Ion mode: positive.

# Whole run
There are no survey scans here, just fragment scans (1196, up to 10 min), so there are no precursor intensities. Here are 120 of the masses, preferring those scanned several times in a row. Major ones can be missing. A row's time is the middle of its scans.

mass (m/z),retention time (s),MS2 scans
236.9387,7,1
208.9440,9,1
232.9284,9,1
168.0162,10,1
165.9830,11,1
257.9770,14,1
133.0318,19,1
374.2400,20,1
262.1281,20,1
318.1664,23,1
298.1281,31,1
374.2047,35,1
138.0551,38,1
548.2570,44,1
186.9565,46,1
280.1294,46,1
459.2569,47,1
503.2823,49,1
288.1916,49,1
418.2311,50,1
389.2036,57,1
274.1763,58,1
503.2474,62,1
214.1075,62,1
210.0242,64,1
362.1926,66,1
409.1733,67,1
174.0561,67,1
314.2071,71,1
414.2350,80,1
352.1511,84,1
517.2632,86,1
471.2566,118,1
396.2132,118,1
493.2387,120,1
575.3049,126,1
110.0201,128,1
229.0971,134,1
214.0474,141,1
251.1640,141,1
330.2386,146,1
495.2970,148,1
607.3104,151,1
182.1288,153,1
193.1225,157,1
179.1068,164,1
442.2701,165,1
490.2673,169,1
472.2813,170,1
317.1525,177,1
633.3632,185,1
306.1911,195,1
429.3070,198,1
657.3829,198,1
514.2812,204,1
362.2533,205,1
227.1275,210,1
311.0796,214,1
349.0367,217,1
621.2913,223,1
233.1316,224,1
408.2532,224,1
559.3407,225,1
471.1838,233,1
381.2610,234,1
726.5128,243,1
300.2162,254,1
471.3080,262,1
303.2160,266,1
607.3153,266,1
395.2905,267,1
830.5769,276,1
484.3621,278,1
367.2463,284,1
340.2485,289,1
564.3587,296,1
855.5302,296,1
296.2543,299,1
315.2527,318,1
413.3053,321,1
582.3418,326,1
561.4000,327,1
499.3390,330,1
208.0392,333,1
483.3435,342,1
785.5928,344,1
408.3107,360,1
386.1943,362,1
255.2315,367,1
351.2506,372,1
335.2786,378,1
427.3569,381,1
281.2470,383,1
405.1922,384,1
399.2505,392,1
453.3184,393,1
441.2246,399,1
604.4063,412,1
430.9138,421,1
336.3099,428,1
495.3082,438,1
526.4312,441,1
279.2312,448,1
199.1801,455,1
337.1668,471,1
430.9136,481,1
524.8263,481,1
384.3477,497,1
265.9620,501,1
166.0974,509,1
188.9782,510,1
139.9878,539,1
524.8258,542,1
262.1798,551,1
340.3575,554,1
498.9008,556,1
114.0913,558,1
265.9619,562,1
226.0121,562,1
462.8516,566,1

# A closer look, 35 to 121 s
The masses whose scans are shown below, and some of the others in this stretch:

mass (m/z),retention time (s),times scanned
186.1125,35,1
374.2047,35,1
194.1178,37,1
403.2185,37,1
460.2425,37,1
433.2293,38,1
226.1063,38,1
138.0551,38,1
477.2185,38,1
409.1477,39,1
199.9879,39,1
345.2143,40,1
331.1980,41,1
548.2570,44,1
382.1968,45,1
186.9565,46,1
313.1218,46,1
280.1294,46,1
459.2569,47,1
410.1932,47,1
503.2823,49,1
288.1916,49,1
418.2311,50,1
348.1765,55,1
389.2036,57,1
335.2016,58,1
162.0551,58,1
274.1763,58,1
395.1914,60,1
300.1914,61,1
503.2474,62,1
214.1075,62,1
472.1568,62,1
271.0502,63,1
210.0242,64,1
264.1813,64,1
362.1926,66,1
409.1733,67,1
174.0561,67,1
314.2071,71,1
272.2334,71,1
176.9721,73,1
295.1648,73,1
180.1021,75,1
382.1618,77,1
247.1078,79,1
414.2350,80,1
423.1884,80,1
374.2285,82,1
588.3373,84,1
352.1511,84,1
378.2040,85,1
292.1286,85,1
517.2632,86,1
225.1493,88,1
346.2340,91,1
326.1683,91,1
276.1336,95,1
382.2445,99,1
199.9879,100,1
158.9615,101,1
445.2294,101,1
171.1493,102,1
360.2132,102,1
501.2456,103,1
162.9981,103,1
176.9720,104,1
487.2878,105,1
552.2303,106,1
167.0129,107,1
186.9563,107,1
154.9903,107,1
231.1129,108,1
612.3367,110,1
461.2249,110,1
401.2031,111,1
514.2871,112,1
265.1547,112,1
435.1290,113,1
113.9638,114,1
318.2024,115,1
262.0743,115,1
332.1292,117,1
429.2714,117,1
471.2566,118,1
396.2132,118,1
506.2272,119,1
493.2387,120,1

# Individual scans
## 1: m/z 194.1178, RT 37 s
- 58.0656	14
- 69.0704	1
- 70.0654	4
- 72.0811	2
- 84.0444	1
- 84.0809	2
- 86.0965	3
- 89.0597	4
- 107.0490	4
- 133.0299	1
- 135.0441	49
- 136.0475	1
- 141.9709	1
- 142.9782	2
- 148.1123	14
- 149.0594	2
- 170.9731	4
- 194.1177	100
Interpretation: [M]+ of C11H16NO2; best candidate, uncertain: (4-carboxyphenyl)methyl-trimethylazanium, C[N+](C)(C)Cc1ccc(C(=O)O)cc1.
Peaks: m/z 58.0656 C3H8N+; m/z 70.0654 C4H8N+; m/z 72.0811 C4H10N+; m/z 84.0809 C5H10N+; m/z 86.0965 C5H12N+; m/z 107.0490 C7H7O+ loss of C4H9NO; m/z 135.0441 C8H7O2+ loss of C3H9N; m/z 148.1123 C10H14N+ loss of CH2O2; m/z 194.1177 C11H16NO2+ (precursor)
Candidates for C11H16NO2 [M]+, with the chance of each: (4-carboxyphenyl)methyl-trimethylazanium, C[N+](C)(C)Cc1ccc(C(=O)O)cc1: 0.53; (3-carboxyphenyl)methyl-trimethylazanium, C[N+](C)(C)Cc1cccc(C(=O)O)c1: 0.06; something else: 0.41

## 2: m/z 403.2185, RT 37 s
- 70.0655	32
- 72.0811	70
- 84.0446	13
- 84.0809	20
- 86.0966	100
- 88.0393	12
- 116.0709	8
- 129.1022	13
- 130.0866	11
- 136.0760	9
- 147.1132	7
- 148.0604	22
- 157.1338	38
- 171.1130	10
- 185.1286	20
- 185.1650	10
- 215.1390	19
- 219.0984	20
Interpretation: C17H31N4O7+; most likely C17H30N4O7 as [M+H]+. No structure assigned.
Peaks: m/z 70.0655 C4H8N+; m/z 72.0811 C4H10N+; m/z 84.0446 C4H6NO+; m/z 84.0809 C5H10N+; m/z 86.0966 C5H12N+; m/z 88.0393 C3H6NO2+; m/z 116.0709 C5H10NO2+; m/z 129.1022 C6H13N2O+; m/z 130.0866 C6H12NO2+; m/z 136.0760 C8H10NO+; m/z 147.1132 C6H15N2O2+; m/z 148.0604 C5H10NO4+; m/z 157.1338 C8H17N2O+; m/z 171.1130 C8H15N2O2+; m/z 185.1286 C9H17N2O2+; m/z 185.1650 C10H21N2O+; m/z 215.1390 C10H19N2O3+; m/z 219.0984 C8H15N2O5+
Candidates for C17H30N4O7 [M+H]+, with the chance of each: CC(C)CC(NC(=O)C(C)N)C(=O)NC(C)C(=O)NC(CCC(=O)O)C(=O)O: 0.05; CC(C)CC(N)C(=O)NC(C)C(=O)NC(C)C(=O)NC(CCC(=O)O)C(=O)O (in silico): 0.05; something else: 0.90

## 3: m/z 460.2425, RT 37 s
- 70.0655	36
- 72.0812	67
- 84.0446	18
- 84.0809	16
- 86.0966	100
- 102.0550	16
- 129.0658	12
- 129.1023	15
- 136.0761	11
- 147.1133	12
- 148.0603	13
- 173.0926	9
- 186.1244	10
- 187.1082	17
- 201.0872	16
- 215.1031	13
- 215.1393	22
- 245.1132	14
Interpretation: C19H34N5O8+; most likely C19H33N5O8 as [M+H]+. No structure assigned.
Peaks: m/z 70.0655 C4H8N+; m/z 72.0812 C4H10N+; m/z 84.0446 C4H6NO+; m/z 84.0809 C5H10N+; m/z 86.0966 C5H12N+; m/z 102.0550 C4H8NO2+; m/z 129.0658 C5H9N2O2+; m/z 129.1023 C6H13N2O+; m/z 136.0761 C8H10NO+; m/z 147.1133 C6H15N2O2+; m/z 148.0603 C5H10NO4+; m/z 173.0926 C7H13N2O3+; m/z 186.1244 C8H16N3O2+; m/z 187.1082 C8H15N2O3+; m/z 201.0872 C8H13N2O4+; m/z 215.1031 C9H15N2O4+; m/z 215.1393 C10H19N2O3+; m/z 245.1132 C10H17N2O5+

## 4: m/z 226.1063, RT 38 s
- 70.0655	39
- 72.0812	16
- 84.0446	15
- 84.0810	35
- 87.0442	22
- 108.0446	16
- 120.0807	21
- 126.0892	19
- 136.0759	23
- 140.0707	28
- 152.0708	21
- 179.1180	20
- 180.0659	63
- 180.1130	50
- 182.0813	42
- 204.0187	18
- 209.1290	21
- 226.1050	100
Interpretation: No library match. Formula: undetermined. By mass alone: 152.0708 C8H10NO2+, 140.0707 C7H10NO2+, 136.0759 C8H10NO+, 120.0807 C8H10N+, 108.0446 C6H6NO+, 87.0442 C4H7O2+, 84.0810 C5H10N+, 84.0446 C4H6NO+, 72.0812 C4H10N+, 70.0655 C4H8N+. Possible markers: 136.0759 (tyrosine immonium), 120.0807 (phenylalanine immonium), 84.0810 (lysine or pipecolate immonium).

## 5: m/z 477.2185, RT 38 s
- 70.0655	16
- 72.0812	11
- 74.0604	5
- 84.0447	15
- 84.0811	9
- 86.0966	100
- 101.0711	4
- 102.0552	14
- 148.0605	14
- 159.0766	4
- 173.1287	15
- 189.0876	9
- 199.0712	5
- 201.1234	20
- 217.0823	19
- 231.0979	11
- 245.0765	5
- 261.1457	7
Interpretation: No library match. Formula candidates: C19H33N4O10+ 0.23. By mass alone: 173.1287 C8H17N2O2+, 102.0552 C4H8NO2+, 86.0966 C5H12N+, 84.0811 C5H10N+, 84.0447 C4H6NO+, 74.0604 C3H8NO+, 72.0812 C4H10N+, 70.0655 C4H8N+. Possible markers: 86.0966 (leucine or isoleucine immonium), 84.0447 (glutamate or glutamine fragment), 70.0655 (proline immonium).

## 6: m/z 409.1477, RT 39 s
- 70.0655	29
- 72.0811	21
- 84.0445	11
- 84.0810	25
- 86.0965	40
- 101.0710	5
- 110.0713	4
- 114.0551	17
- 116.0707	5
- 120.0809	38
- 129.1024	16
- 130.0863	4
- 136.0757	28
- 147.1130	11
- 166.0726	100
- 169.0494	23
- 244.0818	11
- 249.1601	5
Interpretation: Tentative composition C16H26KN4O6+. Another ion of the same compound would help confirm this.
Peaks: m/z 70.0655 C4H8N+; m/z 72.0811 C4H10N+; m/z 84.0445 C4H6NO+; m/z 84.0810 C5H10N+; m/z 86.0965 C5H12N+; m/z 101.0710 C4H9N2O+; m/z 110.0713 C5H8N3+; m/z 114.0551 C5H8NO2+; m/z 116.0707 C5H10NO2+; m/z 120.0809 C8H10N+; m/z 129.1024 C6H13N2O+; m/z 130.0863 C6H12NO2+; m/z 136.0757 C8H10NO+; m/z 147.1130 C6H15N2O2+; m/z 244.0818 C10H14NO6+; m/z 249.1601 C14H21N2O2+

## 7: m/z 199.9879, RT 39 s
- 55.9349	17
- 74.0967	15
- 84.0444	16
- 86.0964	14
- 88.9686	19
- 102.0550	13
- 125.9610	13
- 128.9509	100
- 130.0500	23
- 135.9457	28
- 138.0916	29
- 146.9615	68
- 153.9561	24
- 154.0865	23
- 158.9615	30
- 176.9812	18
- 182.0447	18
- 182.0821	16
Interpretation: Likely inorganic or metal-containing ion.

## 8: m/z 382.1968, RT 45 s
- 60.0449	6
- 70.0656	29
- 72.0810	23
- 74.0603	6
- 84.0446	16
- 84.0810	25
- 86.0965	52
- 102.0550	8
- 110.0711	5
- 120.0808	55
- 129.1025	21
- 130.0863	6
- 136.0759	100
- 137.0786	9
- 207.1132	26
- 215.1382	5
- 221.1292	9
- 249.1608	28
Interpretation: [M+H]+ of C18H27N3O6; a weak lead is Tyr-Leu-Ser, CC(C)CC(NC(=O)C(N)Cc1ccc(O)cc1)C(=O)NC(CO)C(=O)O or something close to it.
Peaks: m/z 60.0449 C2H6NO+; m/z 70.0656 C4H8N+; m/z 72.0810 C4H10N+; m/z 74.0603 C3H8NO+; m/z 84.0446 C4H6NO+; m/z 84.0810 C5H10N+; m/z 86.0965 C5H12N+; m/z 102.0550 C4H8NO2+; m/z 110.0711 C5H8N3+; m/z 120.0808 C8H10N+; m/z 129.1025 C6H13N2O+; m/z 130.0863 C6H12NO2+; m/z 136.0759 C8H10NO+; m/z 207.1132 C11H15N2O2+; m/z 215.1382 C10H19N2O3+; m/z 221.1292 C12H17N2O2+; m/z 249.1608 C14H21N2O2+

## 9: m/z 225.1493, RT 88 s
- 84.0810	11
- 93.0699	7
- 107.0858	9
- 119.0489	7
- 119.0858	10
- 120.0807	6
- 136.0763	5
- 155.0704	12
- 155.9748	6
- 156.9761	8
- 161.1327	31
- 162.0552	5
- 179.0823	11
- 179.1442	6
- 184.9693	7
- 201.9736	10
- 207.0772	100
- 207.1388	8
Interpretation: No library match. Formula: undetermined. Neutral losses: CH2O2 + H2O to 161.1327. By mass alone: 161.1327 C12H17+, 155.0704 C8H11O3+, 119.0858 C9H11+, 107.0858 C8H11+, 93.0699 C7H9+.

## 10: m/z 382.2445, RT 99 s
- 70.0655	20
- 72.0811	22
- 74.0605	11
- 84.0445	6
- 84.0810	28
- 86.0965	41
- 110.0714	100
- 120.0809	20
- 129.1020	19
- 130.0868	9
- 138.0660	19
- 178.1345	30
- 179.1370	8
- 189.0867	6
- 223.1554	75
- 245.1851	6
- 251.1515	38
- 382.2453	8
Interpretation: [M+H]+ of C18H31N5O4; a weak lead is CCC(C)C(NC(=O)C(Cc1cnc[nH]1)NC(=O)C(N)CC(C)C)C(=O)O or something close to it.
Peaks: m/z 70.0655 C4H8N+; m/z 72.0811 C4H10N+; m/z 74.0605 C3H8NO+; m/z 84.0445 C4H6NO+; m/z 84.0810 C5H10N+; m/z 86.0965 C5H12N+; m/z 110.0714 C5H8N3+; m/z 120.0809 C8H10N+; m/z 129.1020 C6H13N2O+; m/z 130.0868 C6H12NO2+; m/z 138.0660 C6H8N3O+; m/z 178.1345 C10H16N3+; m/z 189.0867 C7H13N2O4+; m/z 223.1554 C11H19N4O+; m/z 382.2453 C18H32N5O4+ (precursor)

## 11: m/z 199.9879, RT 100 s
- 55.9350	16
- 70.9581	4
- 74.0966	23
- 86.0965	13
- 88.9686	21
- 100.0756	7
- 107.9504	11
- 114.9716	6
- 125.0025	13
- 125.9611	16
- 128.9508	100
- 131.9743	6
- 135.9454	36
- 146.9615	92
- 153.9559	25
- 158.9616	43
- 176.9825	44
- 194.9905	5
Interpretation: Likely inorganic or metal-containing ion.

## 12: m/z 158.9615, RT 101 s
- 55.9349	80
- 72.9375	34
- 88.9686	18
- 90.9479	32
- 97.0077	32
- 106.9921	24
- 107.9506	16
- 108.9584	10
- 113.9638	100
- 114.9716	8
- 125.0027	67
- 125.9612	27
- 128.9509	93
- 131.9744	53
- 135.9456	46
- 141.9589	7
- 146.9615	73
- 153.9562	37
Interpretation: Likely salt cluster ion.

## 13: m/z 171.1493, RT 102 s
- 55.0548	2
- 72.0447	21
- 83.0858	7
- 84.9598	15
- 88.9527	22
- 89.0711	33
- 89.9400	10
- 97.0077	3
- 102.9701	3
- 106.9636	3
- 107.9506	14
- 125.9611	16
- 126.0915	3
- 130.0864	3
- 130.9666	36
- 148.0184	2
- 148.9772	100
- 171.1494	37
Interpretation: Tentative composition C9H19N2O+. Much of the strong signal is not assigned to this ion.

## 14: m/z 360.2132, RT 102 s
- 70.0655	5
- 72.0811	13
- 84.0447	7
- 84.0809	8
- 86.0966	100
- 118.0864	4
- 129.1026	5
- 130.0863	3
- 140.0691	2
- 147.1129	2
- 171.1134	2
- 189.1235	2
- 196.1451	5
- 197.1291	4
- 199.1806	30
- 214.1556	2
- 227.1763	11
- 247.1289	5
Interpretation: C16H30N3O6+; most likely C16H29N3O6 as [M+H]+. No structure assigned.
Peaks: m/z 70.0655 C4H8N+; m/z 72.0811 C4H10N+; m/z 84.0447 C4H6NO+; m/z 84.0809 C5H10N+; m/z 86.0966 C5H12N+; m/z 118.0864 C5H12NO2+; m/z 129.1026 C6H13N2O+; m/z 196.1451 C10H18N3O+; m/z 197.1291 C10H17N2O2+; m/z 199.1806 C11H23N2O+; m/z 227.1763 C12H23N2O2+; m/z 247.1289 C10H19N2O5+
Candidates for C16H29N3O6 [M+H]+, with the chance of each: Ile-Ile-Asp, CCC(C)C(N)C(=O)NC(C(=O)NC(CC(=O)O)C(=O)O)C(C)CC: 0.11; Ile-Leu-Asp, CCC(C)C(N)C(=O)NC(CC(C)C)C(=O)NC(CC(=O)O)C(=O)O: 0.09; Leu-Ile-Asp, CCC(C)C(NC(=O)C(N)CC(C)C)C(=O)NC(CC(=O)O)C(=O)O: 0.08; Leu-Leu-Asp, CC(C)CC(N)C(=O)NC(CC(C)C)C(=O)NC(CC(=O)O)C(=O)O: 0.06; something else: 0.66

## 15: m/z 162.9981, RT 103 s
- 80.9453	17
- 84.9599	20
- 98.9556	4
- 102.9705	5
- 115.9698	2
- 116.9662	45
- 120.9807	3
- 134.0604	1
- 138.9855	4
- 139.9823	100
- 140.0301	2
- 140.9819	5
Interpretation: Likely inorganic or metal-containing ion.

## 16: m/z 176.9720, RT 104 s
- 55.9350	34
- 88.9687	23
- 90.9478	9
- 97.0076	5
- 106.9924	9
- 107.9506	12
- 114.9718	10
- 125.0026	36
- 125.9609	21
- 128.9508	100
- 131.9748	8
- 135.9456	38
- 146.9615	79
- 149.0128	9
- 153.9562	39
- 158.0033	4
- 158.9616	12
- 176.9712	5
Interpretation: Likely inorganic or metal-containing ion.

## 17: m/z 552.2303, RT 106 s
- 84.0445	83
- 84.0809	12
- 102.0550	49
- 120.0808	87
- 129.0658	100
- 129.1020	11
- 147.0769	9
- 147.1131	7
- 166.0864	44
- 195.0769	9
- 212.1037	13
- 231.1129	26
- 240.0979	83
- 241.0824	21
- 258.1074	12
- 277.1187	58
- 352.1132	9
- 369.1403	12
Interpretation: C24H34N5O10+; most likely C24H33N5O10 as [M+H]+. No structure assigned. Likely class: Polypeptides.
Peaks: m/z 84.0445 C4H6NO+; m/z 84.0809 C5H10N+; m/z 102.0550 C4H8NO2+; m/z 120.0808 C8H10N+; m/z 129.0658 C5H9N2O2+; m/z 129.1020 C6H13N2O+; m/z 147.0769 C5H11N2O3+; m/z 147.1131 C6H15N2O2+; m/z 166.0864 C9H12NO2+; m/z 195.0769 C9H11N2O3+; m/z 212.1037 C9H14N3O3+; m/z 231.1129 C13H15N2O2+; m/z 240.0979 C10H14N3O4+; m/z 241.0824 C10H13N2O5+; m/z 258.1074 C10H16N3O5+; m/z 277.1187 C14H17N2O4+; m/z 352.1132 C15H18N3O7+; m/z 369.1403 C15H21N4O7+
Candidates for C24H33N5O10 [M+H]+, with the chance of each: NC(=O)CCC(NC(=O)C(N)CCC(=O)O)C(=O)NC(CCC(=O)O)C(=O)NC(Cc1ccccc1)C(=O)O (in silico): 0.07; NC(=O)CCC(N)C(=O)NC(CCC(=O)O)C(=O)NC(CCC(=O)O)C(=O)NC(Cc1ccccc1)C(=O)O (in silico): 0.04; something else: 0.89

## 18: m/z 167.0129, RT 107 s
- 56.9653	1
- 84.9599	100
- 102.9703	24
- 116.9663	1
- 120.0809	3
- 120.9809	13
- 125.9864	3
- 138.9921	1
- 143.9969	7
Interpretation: Likely inorganic or metal-containing ion.

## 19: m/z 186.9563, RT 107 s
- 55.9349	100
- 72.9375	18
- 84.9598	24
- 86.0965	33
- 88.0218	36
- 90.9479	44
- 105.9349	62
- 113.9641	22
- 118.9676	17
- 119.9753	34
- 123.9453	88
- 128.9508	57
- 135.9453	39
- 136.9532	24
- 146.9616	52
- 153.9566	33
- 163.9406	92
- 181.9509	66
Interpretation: Likely inorganic or metal-containing ion.

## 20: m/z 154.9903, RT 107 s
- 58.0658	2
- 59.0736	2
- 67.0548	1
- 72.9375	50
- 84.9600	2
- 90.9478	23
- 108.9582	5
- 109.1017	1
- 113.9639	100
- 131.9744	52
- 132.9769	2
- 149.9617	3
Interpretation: Likely inorganic or metal-containing ion.

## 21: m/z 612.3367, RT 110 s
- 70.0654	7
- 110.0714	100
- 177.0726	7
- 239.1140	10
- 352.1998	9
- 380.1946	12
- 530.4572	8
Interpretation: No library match. Formula: undetermined. By mass alone: 110.0714 C5H8N3+, 70.0654 C4H8N+. Possible markers: 110.0714 (histidine immonium).

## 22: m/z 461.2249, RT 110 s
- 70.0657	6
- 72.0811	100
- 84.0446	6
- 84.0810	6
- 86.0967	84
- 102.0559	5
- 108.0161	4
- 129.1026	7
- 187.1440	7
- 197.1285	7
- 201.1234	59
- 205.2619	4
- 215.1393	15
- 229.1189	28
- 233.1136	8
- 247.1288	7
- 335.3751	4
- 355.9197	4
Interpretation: C19H33N4O9+; most likely C19H32N4O9 as [M+H]+. No structure assigned.
Peaks: m/z 70.0657 C4H8N+; m/z 72.0811 C4H10N+; m/z 84.0446 C4H6NO+; m/z 84.0810 C5H10N+; m/z 86.0967 C5H12N+; m/z 102.0559 C4H8NO2+; m/z 129.1026 C6H13N2O+; m/z 187.1440 C9H19N2O2+; m/z 197.1285 C10H17N2O2+; m/z 201.1234 C9H17N2O3+; m/z 215.1393 C10H19N2O3+; m/z 229.1189 C10H17N2O4+; m/z 233.1136 C9H17N2O5+; m/z 247.1288 C10H19N2O5+

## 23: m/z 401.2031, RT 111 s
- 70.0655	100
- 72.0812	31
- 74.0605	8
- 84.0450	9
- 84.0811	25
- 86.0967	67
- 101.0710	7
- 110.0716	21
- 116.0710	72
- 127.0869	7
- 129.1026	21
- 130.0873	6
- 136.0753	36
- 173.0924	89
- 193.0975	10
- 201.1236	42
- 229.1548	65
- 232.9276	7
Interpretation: C17H29N4O7+; most likely C17H28N4O7 as [M+H]+. No structure assigned.
Peaks: m/z 70.0655 C4H8N+; m/z 72.0812 C4H10N+; m/z 74.0605 C3H8NO+; m/z 84.0450 C4H6NO+; m/z 84.0811 C5H10N+; m/z 86.0967 C5H12N+; m/z 101.0710 C4H9N2O+; m/z 110.0716 C5H8N3+; m/z 116.0710 C5H10NO2+; m/z 127.0869 C6H11N2O+; m/z 129.1026 C6H13N2O+; m/z 130.0873 C6H12NO2+; m/z 136.0753 C8H10NO+; m/z 173.0924 C7H13N2O3+; m/z 193.0975 C10H13N2O2+; m/z 201.1236 C9H17N2O3+; m/z 229.1548 C11H21N2O3+
Candidates for C17H28N4O7 [M+H]+, with the chance of each: CC(C)CC(N)C(=O)NC(CC(=O)O)C(=O)N1CCCC1C(=O)NCC(=O)O (in silico): 0.05; CC(C)CC(NC(=O)C(N)CC(=O)O)C(=O)N1CCCC1C(=O)NCC(=O)O (in silico): 0.04; CCC(C)C(NC(=O)C(N)CC(=O)O)C(=O)N1CCCC1C(=O)NCC(=O)O (in silico): 0.03; something else: 0.88

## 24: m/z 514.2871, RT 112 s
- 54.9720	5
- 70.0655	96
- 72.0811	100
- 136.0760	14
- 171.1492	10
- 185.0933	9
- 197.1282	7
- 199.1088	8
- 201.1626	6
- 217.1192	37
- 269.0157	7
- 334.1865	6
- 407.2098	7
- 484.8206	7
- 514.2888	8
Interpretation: [M+H]+ of C22H43NO12; best candidate, uncertain: O=C(O)CCOCCOCCOCCOCCNCCOCCOCCOCCOCCC(=O)O.
Peaks: m/z 70.0655 C4H8N+; m/z 72.0811 C4H10N+; m/z 136.0760 C8H10NO+; m/z 334.1865 C15H28NO7+; m/z 514.2888 C22H44NO12+ (precursor)
Candidates for C22H43NO12 [M+H]+, with the chance of each: O=C(O)CCOCCOCCOCCOCCNCCOCCOCCOCCOCCC(=O)O: 0.59; something else: 0.41

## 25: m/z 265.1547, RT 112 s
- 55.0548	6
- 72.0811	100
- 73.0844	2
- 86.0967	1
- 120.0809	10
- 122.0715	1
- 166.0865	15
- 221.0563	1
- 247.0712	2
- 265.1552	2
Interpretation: Likely Valylphenylalanine, CC(C)C(N)C(=O)NC(Cc1ccccc1)C(=O)O or a close isomer (C14H20N2O3, [M+H]+). Likely class: Carboxylic acids and derivatives.
Peaks: m/z 55.0548 C4H7+; m/z 72.0811 C4H10N+; m/z 120.0809 C8H10N+; m/z 166.0865 C9H12NO2+ loss of C5H9NO; m/z 265.1552 C14H21N2O3+ (precursor)

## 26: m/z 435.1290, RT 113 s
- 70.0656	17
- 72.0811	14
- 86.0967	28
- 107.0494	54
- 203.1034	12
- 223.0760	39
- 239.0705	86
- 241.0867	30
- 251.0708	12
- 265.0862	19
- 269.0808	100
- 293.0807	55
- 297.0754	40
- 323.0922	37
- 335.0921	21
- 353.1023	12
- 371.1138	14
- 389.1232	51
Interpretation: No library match. Formula candidates: C22H19N4O6+ 0.23. Neutral losses: CH2O2 to 389.1232, CH2O2 + H2O to 371.1138. By mass alone: 107.0494 C7H7O+, 86.0967 C5H12N+, 72.0811 C4H10N+, 70.0656 C4H8N+. Possible markers: 86.0967 (leucine or isoleucine immonium), 70.0656 (proline immonium).

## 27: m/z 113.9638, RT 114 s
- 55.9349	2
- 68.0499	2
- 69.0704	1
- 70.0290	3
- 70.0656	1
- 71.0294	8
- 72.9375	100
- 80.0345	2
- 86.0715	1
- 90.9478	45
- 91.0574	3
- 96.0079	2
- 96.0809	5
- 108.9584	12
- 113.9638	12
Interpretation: Reads as iron adduct ion (FeC2H4NO+).

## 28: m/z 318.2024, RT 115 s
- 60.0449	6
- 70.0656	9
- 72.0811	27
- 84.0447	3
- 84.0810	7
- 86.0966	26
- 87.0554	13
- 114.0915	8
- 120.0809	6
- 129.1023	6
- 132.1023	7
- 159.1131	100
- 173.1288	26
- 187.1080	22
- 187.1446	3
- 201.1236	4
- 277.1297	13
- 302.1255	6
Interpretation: C14H28N3O5+; most likely C14H27N3O5 as [M+H]+. No structure assigned. Likely class: Carboxylic acids and derivatives.
Peaks: m/z 60.0449 C2H6NO+; m/z 70.0656 C4H8N+; m/z 72.0811 C4H10N+; m/z 84.0810 C5H10N+; m/z 86.0966 C5H12N+; m/z 87.0554 C3H7N2O+; m/z 114.0915 C6H12NO+; m/z 120.0809 C8H10N+; m/z 129.1023 C6H13N2O+; m/z 132.1023 C6H14NO2+; m/z 159.1131 C7H15N2O2+; m/z 173.1288 C8H17N2O2+; m/z 187.1080 C8H15N2O3+; m/z 201.1236 C9H17N2O3+
Candidates for C14H27N3O5 [M+H]+, with the chance of each: Ser-Val-Ile, CCC(C)C(NC(=O)C(NC(=O)C(N)CO)C(C)C)C(=O)O: 0.20; Ser-Val-Leu, CC(C)CC(NC(=O)C(NC(=O)C(N)CO)C(C)C)C(=O)O: 0.15; Ser-Leu-Val, CC(C)CC(NC(=O)C(N)CO)C(=O)NC(C(=O)O)C(C)C: 0.07; something else: 0.58

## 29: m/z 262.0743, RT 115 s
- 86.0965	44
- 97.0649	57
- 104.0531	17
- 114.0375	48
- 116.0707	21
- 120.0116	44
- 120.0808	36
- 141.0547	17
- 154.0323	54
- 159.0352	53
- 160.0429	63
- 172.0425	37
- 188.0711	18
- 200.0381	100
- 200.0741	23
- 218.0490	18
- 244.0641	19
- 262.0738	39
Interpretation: C10H16NO5S+; most likely C10H15NO5S as [M+H]+. No structure assigned.
Peaks: m/z 86.0965 C5H12N+; m/z 97.0649 C6H9O+; m/z 104.0531 C4H10NS+; m/z 114.0375 C5H8NS+; m/z 116.0707 C5H10NO2+; m/z 120.0116 C3H6NO2S+; m/z 120.0808 C8H10N+; m/z 141.0547 C7H9O3+; m/z 154.0323 C7H8NOS+; m/z 160.0429 C6H10NO2S+; m/z 172.0425 C7H10NO2S+ loss of C3H6O3; m/z 200.0381 C8H10NO3S+ loss of C2H6O2; m/z 200.0741 C9H14NO2S+ loss of CH2O3; m/z 218.0490 C8H12NO4S+ loss of C2H4O; m/z 244.0641 C10H14NO4S+ loss of H2O; m/z 262.0738 C10H16NO5S+ (precursor)

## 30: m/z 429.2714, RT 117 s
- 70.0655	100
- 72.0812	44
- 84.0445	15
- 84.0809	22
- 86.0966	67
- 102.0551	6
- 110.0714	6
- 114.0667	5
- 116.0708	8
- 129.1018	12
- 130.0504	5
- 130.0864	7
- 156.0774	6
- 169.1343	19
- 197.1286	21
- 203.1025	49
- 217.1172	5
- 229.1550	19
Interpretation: C20H37N4O6+; most likely C20H36N4O6 as [M+H]+. No structure assigned.
Peaks: m/z 70.0655 C4H8N+; m/z 72.0812 C4H10N+; m/z 84.0445 C4H6NO+; m/z 84.0809 C5H10N+; m/z 86.0966 C5H12N+; m/z 102.0551 C4H8NO2+; m/z 110.0714 C5H8N3+; m/z 114.0667 C4H8N3O+; m/z 116.0708 C5H10NO2+; m/z 129.1018 C6H13N2O+; m/z 130.0504 C5H8NO3+; m/z 130.0864 C6H12NO2+; m/z 156.0774 C6H10N3O2+; m/z 169.1343 C9H17N2O+; m/z 197.1286 C10H17N2O2+; m/z 203.1025 C8H15N2O4+; m/z 229.1550 C11H21N2O3+

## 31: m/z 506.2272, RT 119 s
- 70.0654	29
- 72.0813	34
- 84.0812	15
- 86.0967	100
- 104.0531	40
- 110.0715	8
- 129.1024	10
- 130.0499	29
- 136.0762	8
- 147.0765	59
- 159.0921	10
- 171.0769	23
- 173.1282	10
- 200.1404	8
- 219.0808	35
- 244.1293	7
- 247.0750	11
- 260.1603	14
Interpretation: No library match. Formula: undetermined. By mass alone: 159.0921 C10H11N2+, 147.0765 C5H11N2O3+, 136.0762 C8H10NO+, 130.0499 C5H8NO3+, 129.1024 C6H13N2O+, 86.0967 C5H12N+, 84.0812 C5H10N+, 72.0813 C4H10N+, 70.0654 C4H8N+. Possible markers: 86.0967 (leucine or isoleucine immonium), 70.0654 (proline immonium).

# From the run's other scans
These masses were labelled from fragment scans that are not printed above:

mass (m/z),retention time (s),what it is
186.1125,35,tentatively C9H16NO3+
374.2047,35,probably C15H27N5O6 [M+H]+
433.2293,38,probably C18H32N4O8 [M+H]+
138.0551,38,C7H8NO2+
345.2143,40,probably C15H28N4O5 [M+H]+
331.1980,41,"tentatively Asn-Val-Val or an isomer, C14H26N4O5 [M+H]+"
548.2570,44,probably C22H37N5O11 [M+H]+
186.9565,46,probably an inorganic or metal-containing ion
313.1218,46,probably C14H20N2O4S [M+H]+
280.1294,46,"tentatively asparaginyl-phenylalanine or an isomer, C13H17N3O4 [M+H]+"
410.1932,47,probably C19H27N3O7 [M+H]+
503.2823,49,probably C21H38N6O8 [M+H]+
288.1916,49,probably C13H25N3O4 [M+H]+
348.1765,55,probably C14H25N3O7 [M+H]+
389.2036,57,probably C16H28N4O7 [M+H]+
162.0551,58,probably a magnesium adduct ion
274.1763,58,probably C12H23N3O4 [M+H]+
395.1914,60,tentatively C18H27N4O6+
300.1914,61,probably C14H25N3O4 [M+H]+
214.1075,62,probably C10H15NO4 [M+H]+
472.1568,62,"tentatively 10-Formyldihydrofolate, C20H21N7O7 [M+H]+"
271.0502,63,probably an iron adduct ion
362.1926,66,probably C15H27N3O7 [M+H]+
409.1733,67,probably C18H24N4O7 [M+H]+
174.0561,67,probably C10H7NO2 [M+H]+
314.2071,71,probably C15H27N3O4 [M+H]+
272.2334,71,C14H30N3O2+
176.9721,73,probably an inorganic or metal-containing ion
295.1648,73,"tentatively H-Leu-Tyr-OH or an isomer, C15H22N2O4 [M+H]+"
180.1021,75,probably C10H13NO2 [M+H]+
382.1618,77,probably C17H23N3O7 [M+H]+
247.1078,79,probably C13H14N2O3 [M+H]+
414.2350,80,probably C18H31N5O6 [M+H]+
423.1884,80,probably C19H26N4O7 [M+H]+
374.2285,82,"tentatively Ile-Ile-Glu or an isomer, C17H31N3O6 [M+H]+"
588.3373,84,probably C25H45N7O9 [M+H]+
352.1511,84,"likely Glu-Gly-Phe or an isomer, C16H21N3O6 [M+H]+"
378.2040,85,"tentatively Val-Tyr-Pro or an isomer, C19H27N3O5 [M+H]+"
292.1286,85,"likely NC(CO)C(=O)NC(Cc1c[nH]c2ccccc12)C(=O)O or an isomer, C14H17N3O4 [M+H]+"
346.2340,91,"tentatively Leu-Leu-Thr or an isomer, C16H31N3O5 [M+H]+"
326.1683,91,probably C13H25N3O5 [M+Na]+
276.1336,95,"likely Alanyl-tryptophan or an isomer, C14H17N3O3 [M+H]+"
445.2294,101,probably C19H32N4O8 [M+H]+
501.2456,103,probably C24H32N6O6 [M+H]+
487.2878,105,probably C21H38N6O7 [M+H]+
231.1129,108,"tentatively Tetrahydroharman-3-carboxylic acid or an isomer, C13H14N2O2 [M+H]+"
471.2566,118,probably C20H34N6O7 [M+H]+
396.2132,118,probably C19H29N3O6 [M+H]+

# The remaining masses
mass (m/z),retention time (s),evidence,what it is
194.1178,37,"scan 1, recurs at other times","tentatively (4-carboxyphenyl)methyl-trimethylazanium, C11H16NO2 [M]+, usually a lab contaminant (perhaps background, or a peak's tail)"
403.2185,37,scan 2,probably C17H30N4O7 [M+H]+
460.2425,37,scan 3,probably C19H33N5O8 [M+H]+
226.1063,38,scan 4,unknown
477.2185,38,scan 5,unknown
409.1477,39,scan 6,tentatively C16H26KN4O6+
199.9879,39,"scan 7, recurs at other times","probably an inorganic or metal-containing ion (perhaps background, or a peak's tail)"
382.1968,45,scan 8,"tentatively Tyr-Leu-Ser or an isomer, C18H27N3O6 [M+H]+"
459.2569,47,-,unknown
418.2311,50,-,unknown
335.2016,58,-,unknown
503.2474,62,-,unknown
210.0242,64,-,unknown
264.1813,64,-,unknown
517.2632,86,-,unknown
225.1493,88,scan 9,unknown
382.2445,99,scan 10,"tentatively CCC(C)C(NC(=O)C(Cc1cnc[nH]1)NC(=O)C(N)CC(C)C)C(=O)O or an isomer, C18H31N5O4 [M+H]+"
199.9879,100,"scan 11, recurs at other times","probably an inorganic or metal-containing ion (perhaps background, or a peak's tail)"
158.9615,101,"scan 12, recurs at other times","probably a salt cluster ion (perhaps background, or a peak's tail)"
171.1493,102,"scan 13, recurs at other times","tentatively C9H19N2O+ (the spectrum may be mixed) (perhaps background, or a peak's tail)"
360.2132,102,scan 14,probably C16H29N3O6 [M+H]+
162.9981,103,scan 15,probably an inorganic or metal-containing ion
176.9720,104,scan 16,probably an inorganic or metal-containing ion
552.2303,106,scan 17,probably C24H33N5O10 [M+H]+
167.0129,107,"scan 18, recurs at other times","probably an inorganic or metal-containing ion (perhaps background, or a peak's tail)"
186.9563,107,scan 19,probably an inorganic or metal-containing ion
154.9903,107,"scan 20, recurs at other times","probably an inorganic or metal-containing ion (perhaps background, or a peak's tail)"
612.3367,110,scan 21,unknown
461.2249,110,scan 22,probably C19H32N4O9 [M+H]+
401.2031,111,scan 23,probably C17H28N4O7 [M+H]+
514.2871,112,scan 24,"tentatively O=C(O)CCOCCOCCOCCOCCNCCOCCOCCOCCOCCC(=O)O, C22H43NO12 [M+H]+, usually a lab contaminant"
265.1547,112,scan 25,"likely Valylphenylalanine or an isomer, C14H20N2O3 [M+H]+"
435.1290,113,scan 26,unknown
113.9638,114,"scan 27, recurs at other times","probably an iron adduct ion (perhaps background, or a peak's tail)"
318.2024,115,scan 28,probably C14H27N3O5 [M+H]+
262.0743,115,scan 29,probably C10H15NO5S [M+H]+
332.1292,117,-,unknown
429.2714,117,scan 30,probably C20H36N4O6 [M+H]+
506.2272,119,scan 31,unknown
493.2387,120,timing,probably [M+Na]+ of the molecule that gives 471.2566 (C20H34N6O7)

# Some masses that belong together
- At 118 s, 2 masses probably come from one molecule, C20H34N6O7: 471.2566 [M+H]+ and 493.2387 [M+Na]+.